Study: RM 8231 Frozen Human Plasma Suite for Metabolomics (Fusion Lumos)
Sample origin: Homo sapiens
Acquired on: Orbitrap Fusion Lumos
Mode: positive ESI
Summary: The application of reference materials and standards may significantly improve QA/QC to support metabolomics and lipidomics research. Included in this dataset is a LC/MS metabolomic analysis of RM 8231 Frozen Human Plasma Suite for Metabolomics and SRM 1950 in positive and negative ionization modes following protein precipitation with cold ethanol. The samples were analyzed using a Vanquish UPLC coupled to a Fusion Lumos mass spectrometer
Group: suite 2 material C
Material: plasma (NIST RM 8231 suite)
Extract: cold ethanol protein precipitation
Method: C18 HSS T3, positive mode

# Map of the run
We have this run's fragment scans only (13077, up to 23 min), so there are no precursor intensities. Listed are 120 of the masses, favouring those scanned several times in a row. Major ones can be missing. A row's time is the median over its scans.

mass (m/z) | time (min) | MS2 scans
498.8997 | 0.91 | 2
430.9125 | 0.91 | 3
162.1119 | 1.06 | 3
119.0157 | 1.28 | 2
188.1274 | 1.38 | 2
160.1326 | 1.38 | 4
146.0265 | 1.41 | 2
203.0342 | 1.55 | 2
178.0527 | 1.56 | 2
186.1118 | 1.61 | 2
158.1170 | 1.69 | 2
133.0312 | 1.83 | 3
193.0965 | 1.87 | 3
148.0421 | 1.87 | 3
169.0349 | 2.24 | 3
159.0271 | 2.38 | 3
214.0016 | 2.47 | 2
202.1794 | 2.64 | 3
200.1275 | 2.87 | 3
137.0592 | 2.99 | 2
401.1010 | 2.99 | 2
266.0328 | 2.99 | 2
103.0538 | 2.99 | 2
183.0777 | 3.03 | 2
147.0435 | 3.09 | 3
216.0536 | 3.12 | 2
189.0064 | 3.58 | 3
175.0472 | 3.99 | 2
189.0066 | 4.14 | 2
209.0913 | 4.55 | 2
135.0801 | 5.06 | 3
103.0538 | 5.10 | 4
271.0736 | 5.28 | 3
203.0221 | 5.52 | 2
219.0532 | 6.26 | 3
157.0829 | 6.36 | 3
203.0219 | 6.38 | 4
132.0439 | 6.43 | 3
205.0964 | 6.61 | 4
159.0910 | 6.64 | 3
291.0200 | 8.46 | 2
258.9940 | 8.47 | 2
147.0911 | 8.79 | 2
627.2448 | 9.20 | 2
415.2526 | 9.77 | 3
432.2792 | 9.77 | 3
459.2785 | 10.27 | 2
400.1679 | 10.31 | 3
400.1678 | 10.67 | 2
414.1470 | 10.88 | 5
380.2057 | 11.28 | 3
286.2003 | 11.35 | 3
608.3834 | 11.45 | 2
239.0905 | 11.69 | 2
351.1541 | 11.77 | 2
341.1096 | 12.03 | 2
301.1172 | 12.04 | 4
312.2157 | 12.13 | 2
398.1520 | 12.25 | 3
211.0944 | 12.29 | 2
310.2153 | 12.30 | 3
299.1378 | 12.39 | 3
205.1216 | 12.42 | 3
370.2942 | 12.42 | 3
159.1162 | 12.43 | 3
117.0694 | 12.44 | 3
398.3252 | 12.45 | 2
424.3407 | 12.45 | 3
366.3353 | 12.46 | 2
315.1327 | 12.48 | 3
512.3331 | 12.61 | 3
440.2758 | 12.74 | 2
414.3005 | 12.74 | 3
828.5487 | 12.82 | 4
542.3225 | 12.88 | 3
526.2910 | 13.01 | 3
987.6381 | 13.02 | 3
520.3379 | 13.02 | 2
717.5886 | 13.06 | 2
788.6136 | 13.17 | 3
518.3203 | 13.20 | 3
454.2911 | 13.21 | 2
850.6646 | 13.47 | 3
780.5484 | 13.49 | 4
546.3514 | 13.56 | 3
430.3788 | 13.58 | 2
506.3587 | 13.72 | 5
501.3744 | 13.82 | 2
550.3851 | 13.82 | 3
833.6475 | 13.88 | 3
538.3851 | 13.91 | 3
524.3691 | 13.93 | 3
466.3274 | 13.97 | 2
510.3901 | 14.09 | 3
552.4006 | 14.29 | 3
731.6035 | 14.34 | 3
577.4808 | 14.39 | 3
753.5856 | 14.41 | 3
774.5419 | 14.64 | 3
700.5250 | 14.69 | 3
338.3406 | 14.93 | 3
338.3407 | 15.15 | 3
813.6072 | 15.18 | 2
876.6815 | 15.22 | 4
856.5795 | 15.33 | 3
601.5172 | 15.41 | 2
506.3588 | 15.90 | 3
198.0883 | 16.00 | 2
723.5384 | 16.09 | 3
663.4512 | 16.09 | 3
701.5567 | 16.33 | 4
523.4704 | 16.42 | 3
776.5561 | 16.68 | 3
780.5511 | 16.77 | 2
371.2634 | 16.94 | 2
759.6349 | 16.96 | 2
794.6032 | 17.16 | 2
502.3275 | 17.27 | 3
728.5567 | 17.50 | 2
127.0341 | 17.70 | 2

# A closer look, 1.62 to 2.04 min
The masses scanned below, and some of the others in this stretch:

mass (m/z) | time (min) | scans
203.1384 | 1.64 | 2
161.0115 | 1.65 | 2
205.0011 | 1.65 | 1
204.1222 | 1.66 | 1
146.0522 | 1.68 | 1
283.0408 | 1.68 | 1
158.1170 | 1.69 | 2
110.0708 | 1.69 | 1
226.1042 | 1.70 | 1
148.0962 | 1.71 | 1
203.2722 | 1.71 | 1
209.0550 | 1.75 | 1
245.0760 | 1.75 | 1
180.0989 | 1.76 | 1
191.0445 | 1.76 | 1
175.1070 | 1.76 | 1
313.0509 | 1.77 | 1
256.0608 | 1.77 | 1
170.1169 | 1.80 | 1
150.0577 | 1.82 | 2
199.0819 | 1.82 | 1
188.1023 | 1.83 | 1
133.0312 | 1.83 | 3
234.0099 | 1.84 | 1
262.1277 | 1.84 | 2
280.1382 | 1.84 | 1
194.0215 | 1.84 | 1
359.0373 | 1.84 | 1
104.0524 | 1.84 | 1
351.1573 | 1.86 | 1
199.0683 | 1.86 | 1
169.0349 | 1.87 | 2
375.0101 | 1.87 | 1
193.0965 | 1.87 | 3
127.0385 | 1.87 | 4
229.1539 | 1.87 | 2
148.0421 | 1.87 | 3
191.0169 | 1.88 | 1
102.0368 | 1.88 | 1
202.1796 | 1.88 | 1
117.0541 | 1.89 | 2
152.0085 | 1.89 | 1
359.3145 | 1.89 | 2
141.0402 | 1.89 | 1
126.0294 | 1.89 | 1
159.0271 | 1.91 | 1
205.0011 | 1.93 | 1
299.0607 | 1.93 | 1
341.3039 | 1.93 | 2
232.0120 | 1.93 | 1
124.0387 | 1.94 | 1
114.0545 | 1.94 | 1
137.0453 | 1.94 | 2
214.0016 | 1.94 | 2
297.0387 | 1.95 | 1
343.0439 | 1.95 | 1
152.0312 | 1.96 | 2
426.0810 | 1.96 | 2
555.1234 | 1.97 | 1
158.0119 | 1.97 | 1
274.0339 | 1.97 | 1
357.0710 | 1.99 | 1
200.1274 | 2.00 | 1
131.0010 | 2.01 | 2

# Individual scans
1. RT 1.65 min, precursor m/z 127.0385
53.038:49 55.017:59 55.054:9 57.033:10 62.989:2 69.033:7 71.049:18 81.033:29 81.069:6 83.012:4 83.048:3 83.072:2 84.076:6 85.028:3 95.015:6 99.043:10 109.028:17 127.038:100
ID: The ion is C6H7O3+.
Peak formulas, by exact mass:
53.038 C4H5+
55.017 C3H3O+
55.054 C4H7+
57.033 C3H5O+
69.033 C4H5O+
71.049 C4H7O+
81.033 C5H5O+
83.012 C4H3O2+
83.048 C5H7O+
85.028 C4H5O2+
99.043 C5H7O2+
109.028 C6H5O2+
127.038 C6H7O3+ precursor

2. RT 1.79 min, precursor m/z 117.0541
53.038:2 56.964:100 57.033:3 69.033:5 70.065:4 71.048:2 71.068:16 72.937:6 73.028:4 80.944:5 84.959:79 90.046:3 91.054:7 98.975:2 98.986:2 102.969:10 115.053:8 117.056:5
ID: Tentative composition C5H9O3+. This spectrum alone may not be enough to confirm it. Much of the strong signal is not assigned to this ion.

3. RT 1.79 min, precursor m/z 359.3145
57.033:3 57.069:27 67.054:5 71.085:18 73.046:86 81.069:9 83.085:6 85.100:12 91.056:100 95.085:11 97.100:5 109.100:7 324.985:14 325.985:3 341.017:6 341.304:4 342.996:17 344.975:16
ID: The ion is C21H43O4+. Much of the strong signal is not assigned to this ion.

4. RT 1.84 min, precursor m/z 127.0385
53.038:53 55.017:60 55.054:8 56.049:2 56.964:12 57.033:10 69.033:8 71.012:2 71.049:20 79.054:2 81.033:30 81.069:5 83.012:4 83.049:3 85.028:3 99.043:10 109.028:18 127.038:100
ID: The ion is C6H7O3+.
Peak formulas, by exact mass:
53.038 C4H5+
55.017 C3H3O+
55.054 C4H7+
57.033 C3H5O+
69.033 C4H5O+
71.049 C4H7O+
81.033 C5H5O+
83.012 C4H3O2+
83.049 C5H7O+
85.028 C4H5O2+
99.043 C5H7O2+
109.028 C6H5O2+
127.038 C6H7O3+ precursor

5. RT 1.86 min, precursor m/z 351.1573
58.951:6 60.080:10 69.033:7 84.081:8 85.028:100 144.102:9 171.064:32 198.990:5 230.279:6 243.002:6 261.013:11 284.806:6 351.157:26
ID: Tentative composition C14H27N2O6S+.
Candidates for C14H26N2O6S [M+H]+, with the chance of each:
CC(CC(=O)OC(CC(=O)[O-])C[N+](C)(C)C)SCC(N)C(=O)O (in silico): 0.12
none of these: 0.88
Peak formulas, by exact mass:
60.080 C3H10N+
69.033 C4H5O+
84.081 C5H10N+
85.028 C4H5O2+
144.102 C7H14NO2+
171.064 C8H11O4+
351.157 C14H27N2O6S+ precursor

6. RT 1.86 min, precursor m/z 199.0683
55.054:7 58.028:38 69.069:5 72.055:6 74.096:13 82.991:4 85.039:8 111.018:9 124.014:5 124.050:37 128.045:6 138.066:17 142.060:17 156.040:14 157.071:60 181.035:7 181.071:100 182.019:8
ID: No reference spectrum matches. Formula: undetermined. Fragments with one fitting formula: 142.060 C5H8N3O2+, 124.050 C5H6N3O+, 85.039 C3H5N2O+, 74.096 C4H12N+, 58.028 C2H4NO+.

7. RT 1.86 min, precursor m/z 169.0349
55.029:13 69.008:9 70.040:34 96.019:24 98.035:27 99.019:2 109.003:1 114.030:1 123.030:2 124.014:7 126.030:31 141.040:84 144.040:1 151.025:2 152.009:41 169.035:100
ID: Likely Uric acid, O=c1[nH]c(=O)c2[nH]c(O)nc2[nH]1 (C5H4N4O3, [M+H]+).
Candidates for C5H4N4O3 [M+H]+, with the chance of each:
Uric acid, O=c1[nH]c(=O)c2[nH]c(O)nc2[nH]1: 0.86
2,4-dihydro-1H-pyrazolo[4,3-d]pyrimidine-3,5,7-trione, O=c1[nH]c(=O)c2[nH][nH]c(=O)c2[nH]1: 0.04
none of these: 0.10
Peak formulas, by exact mass:
55.029 C2H3N2+
69.008 C2HN2O+
96.019 C3H2N3O+
98.035 C3H4N3O+
124.014 C4H2N3O2+
126.030 C4H4N3O2+
141.040 C4H5N4O2+
169.035 C5H5N4O3+ precursor

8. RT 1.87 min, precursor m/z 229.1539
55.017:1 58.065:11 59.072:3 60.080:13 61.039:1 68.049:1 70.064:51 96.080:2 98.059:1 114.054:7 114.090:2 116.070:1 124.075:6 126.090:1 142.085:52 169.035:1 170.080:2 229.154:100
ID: Likely Tmap, CC(C(=O)N1CCCC1C(=O)[O-])[N+](C)(C)C (C11H21N2O3, [M]+).
Candidates for C11H20N2O3 [M]+, with the chance of each:
Tmap, CC(C(=O)N1CCCC1C(=O)[O-])[N+](C)(C)C: 0.70
none of these: 0.30
Peak formulas, by exact mass:
58.065 C3H8N+
60.080 C3H10N+ protonated trimethylamine
70.064 C4H8N+ pyrrolinium (proline/pyrrolidine immonium)
114.054 C5H8NO2+
114.090 C6H12NO+
124.075 C7H10NO+
142.085 C7H12NO2+
170.080 C8H12NO3+
229.154 C11H21N2O3+ precursor

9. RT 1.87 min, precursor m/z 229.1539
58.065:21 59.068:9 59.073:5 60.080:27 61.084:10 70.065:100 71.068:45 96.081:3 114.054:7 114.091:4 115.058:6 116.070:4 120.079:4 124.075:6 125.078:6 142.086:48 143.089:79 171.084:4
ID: Likely Tmap, CC(C(=O)N1CCCC1C(=O)[O-])[N+](C)(C)C (C11H21N2O3, [M]+). Likely class: Carboxylic acids and derivatives.
Candidates for C11H20N2O3 [M]+, with the chance of each:
Tmap, CC(C(=O)N1CCCC1C(=O)[O-])[N+](C)(C)C: 0.77
none of these: 0.23
Peak formulas, by exact mass:
58.065 C3H8N+
60.080 C3H10N+ protonated trimethylamine
70.065 C4H8N+ pyrrolinium (proline/pyrrolidine immonium)
114.054 C5H8NO2+
114.091 C6H12NO+
124.075 C7H10NO+
142.086 C7H12NO2+

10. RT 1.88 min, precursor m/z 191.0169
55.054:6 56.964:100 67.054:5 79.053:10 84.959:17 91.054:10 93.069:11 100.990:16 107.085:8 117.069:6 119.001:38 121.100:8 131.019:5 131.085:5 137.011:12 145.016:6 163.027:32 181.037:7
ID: Elutes with scan 7, and the two masses fit one molecule, C5H4N4O3, as [M+H]+ there and [M+Na]+ here. That would make the ion C5H4N4NaO3+.

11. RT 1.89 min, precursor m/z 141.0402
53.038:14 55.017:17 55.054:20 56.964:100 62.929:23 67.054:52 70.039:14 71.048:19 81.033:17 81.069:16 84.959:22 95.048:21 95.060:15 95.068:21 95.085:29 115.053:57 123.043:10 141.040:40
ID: The ion is C4H5N4O2+. This scan alone may not settle the call. Much of the strong signal is not assigned to this ion.

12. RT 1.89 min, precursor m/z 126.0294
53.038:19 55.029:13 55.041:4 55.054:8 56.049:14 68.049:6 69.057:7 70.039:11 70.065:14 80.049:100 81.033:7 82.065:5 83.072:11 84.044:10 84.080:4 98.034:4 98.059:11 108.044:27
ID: The ion is C4H4N3O2+. May be an in-source fragment. Much of the strong signal is not assigned to this ion.

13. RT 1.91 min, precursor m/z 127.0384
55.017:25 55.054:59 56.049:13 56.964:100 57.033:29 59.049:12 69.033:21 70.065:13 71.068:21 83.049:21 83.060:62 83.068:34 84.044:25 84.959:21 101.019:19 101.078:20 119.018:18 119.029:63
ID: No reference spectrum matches. Formula: undetermined. Mass differences fit CO2 to 83.049. Fragments with one fitting formula: 83.049 C5H7O+, 69.033 C4H5O+, 57.033 C3H5O+, 55.054 C4H7+, 55.017 C3H3O+.

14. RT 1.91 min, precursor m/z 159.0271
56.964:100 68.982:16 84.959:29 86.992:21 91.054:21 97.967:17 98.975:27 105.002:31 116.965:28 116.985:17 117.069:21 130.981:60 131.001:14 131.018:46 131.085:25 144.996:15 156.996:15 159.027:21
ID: The ion is C5H4N4NaO+. This ion alone may not settle the call. Much of the strong signal is not assigned to this ion.

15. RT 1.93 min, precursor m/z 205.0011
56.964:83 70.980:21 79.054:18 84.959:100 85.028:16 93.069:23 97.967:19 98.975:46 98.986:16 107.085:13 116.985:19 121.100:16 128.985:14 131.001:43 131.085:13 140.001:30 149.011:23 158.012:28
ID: Likely calcium adduct ion: CaC5H9O6+.

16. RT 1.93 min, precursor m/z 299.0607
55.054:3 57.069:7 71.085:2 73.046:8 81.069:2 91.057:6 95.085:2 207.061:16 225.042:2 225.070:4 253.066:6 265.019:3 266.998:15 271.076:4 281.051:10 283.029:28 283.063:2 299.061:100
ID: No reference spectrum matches. Formula: undetermined. Fragments with one fitting formula: 95.085 C7H11+, 81.069 C6H9+, 71.085 C5H11+, 57.069 C4H9+, 55.054 C4H7+.

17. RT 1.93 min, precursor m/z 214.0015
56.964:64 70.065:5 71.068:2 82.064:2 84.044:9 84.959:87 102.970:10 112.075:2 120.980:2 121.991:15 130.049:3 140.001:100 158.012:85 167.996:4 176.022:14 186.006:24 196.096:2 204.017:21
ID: Likely calcium adduct ion: CaC6H8NO5+.

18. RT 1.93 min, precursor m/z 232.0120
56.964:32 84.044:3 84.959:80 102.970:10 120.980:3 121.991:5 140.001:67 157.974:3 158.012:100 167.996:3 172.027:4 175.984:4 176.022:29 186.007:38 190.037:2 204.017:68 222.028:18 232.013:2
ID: Likely calcium adduct ion: CaC6H10NO6+.

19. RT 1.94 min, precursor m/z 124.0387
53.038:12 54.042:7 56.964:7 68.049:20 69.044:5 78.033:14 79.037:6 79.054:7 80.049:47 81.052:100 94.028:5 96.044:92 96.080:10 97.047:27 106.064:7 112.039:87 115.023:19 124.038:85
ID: Ion C6H6NO2+, likely [M+H]+ of C6H5NO2; structure open.
Peak formulas, by exact mass:
53.038 C4H5+
68.049 C4H6N+
78.033 C5H4N+
80.049 C5H6N+
94.028 C5H4NO+
96.044 C5H6NO+
124.038 C6H6NO2+ precursor

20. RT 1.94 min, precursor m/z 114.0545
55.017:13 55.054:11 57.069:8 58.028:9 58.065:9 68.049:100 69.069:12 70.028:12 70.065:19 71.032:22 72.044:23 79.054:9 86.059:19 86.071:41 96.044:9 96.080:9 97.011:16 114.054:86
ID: Ion C5H8NO2+, likely [M+H]+ of C5H7NO2; structure open.
Peak formulas, by exact mass:
55.017 C3H3O+
55.054 C4H7+
58.028 C2H4NO+
58.065 C3H8N+
68.049 C4H6N+
70.028 C3H4NO+
70.065 C4H8N+
72.044 C3H6NO+
86.059 C4H8NO+
96.044 C5H6NO+
114.054 C5H8NO2+ precursor

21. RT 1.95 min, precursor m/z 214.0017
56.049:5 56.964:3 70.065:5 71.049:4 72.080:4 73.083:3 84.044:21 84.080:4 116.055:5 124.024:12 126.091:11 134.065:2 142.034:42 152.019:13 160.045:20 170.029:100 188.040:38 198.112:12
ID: Likely calcium adduct ion: CaC6H8NO5+. This scan alone may not settle the call.

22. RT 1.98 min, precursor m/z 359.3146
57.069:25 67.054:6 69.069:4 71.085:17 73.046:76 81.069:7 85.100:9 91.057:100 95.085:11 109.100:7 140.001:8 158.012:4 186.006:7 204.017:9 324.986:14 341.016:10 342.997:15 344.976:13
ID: The ion is C21H43O4+. Much of the strong signal is not assigned to this ion.

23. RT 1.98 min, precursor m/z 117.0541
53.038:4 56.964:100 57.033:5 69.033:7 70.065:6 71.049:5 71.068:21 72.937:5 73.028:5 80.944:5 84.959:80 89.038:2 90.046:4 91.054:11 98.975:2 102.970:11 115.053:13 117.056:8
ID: Tentative composition C5H9O3+. This spectrum alone may not be enough to confirm it. Much of the strong signal is not assigned to this ion.

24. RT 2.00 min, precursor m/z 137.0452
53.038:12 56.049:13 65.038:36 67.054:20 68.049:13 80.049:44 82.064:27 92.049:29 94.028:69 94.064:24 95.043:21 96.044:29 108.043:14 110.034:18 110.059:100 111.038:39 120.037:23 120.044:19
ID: The ion is C5H5N4O+. This scan alone may not settle the call. Much of the strong signal is not assigned to this ion.

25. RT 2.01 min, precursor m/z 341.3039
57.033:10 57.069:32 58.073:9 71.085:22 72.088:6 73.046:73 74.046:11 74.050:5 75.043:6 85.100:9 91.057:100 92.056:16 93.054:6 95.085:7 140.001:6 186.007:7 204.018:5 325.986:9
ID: The ion is C21H41O3+. This scan alone may not settle the call. Much of the strong signal is not assigned to this ion.

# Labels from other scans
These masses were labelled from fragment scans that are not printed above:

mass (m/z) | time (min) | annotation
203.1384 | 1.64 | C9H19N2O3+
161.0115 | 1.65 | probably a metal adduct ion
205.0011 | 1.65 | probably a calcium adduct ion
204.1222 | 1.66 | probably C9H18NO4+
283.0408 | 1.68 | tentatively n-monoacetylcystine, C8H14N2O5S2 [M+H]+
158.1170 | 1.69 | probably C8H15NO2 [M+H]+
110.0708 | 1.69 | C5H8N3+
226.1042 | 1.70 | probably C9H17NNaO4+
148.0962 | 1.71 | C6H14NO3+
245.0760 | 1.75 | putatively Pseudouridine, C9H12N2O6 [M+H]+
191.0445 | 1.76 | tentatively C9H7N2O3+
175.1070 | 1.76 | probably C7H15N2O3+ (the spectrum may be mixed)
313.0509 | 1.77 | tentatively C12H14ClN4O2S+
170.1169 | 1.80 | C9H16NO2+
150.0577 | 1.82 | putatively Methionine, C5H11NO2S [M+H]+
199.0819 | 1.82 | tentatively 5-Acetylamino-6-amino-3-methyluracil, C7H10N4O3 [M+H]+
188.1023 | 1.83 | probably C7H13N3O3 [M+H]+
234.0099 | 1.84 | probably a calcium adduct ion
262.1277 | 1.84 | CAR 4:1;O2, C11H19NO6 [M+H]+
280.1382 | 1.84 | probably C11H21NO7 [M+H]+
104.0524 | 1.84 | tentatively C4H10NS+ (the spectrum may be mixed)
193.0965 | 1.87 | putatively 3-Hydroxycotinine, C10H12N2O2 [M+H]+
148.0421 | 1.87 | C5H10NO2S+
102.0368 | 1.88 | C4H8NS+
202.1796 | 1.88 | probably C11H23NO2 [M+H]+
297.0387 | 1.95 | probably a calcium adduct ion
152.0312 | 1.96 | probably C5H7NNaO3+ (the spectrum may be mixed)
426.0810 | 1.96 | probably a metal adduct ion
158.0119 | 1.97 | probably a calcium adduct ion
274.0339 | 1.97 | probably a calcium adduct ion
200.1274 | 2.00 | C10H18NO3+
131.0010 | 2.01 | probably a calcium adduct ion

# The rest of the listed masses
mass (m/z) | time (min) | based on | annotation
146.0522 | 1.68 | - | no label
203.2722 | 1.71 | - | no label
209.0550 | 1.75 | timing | probably [M+H-2H2O]+ of the molecule that gives 245.0760 (putatively Pseudouridine)
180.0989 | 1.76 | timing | probably [M+Na]+ of the molecule that gives 158.1170 (C8H15NO2)
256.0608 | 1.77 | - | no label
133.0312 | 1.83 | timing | probably [M+H-NH3]+ of the molecule that gives 150.0577 (putatively Methionine)
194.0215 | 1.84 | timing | probably [M+2Na-H]+ of the molecule that gives 150.0577 (putatively Methionine)
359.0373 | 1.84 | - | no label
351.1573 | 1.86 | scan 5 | tentatively C14H27N2O6S+
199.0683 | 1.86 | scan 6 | no label
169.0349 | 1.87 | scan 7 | likely Uric acid, C5H4N4O3 [M+H]+
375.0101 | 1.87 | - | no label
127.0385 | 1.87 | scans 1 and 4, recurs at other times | C6H7O3+ (perhaps background, or a peak's tail)
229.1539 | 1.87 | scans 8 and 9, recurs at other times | likely Tmap, C11H21N2O3 [M]+ (perhaps background, or a peak's tail)
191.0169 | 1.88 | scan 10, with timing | probably [M+Na]+ of the molecule that gives 169.0349 (likely Uric acid)
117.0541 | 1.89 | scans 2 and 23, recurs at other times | tentatively C5H9O3+ (the spectrum may be mixed) (perhaps background, or a peak's tail)
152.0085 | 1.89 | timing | probably [M+H-NH3]+ of the molecule that gives 169.0349 (likely Uric acid)
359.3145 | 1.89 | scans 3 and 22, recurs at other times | probably C21H43O4+ (the spectrum may be mixed) (perhaps background, or a peak's tail)
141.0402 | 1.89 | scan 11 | probably C4H5N4O2+ (the spectrum may be mixed)
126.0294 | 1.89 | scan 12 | probably C4H4N3O2+ (the spectrum may be mixed)
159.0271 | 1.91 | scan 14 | probably C5H4N4NaO+ (the spectrum may be mixed)
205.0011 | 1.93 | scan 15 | probably a calcium adduct ion
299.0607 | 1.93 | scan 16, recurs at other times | no label (perhaps background, or a peak's tail)
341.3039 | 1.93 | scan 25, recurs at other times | probably C21H41O3+ (the spectrum may be mixed) (perhaps background, or a peak's tail)
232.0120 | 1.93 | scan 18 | probably a calcium adduct ion
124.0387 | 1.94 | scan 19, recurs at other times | probably C6H5NO2 [M+H]+ (perhaps background, or a peak's tail)
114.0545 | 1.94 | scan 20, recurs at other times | probably C5H7NO2 [M+H]+ (perhaps background, or a peak's tail)
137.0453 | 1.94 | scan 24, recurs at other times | probably C5H5N4O+ (the spectrum may be mixed) (perhaps background, or a peak's tail)
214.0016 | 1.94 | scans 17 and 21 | probably a calcium adduct ion
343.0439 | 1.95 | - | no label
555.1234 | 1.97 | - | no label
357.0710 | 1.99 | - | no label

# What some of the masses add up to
- At 1.69 min, 2 masses probably come from one molecule, C8H15NO2: 158.1170 [M+H]+ and 180.0989 [M+Na]+.
- At 1.75 min, 2 masses probably come from one molecule, putatively Pseudouridine (C9H12N2O6): 245.0760 [M+H]+ and 209.0550 [M+H-2H2O]+.
- At 1.82 min, 3 masses probably come from one molecule, putatively Methionine (C5H11NO2S): 150.0577 [M+H]+, 194.0215 [M+2Na-H]+ and 133.0312 [M+H-NH3]+.
- At 1.87 min, 3 masses probably come from one molecule, likely Uric acid (C5H4N4O3): 169.0349 [M+H]+, 191.0169 [M+Na]+ and 152.0085 [M+H-NH3]+.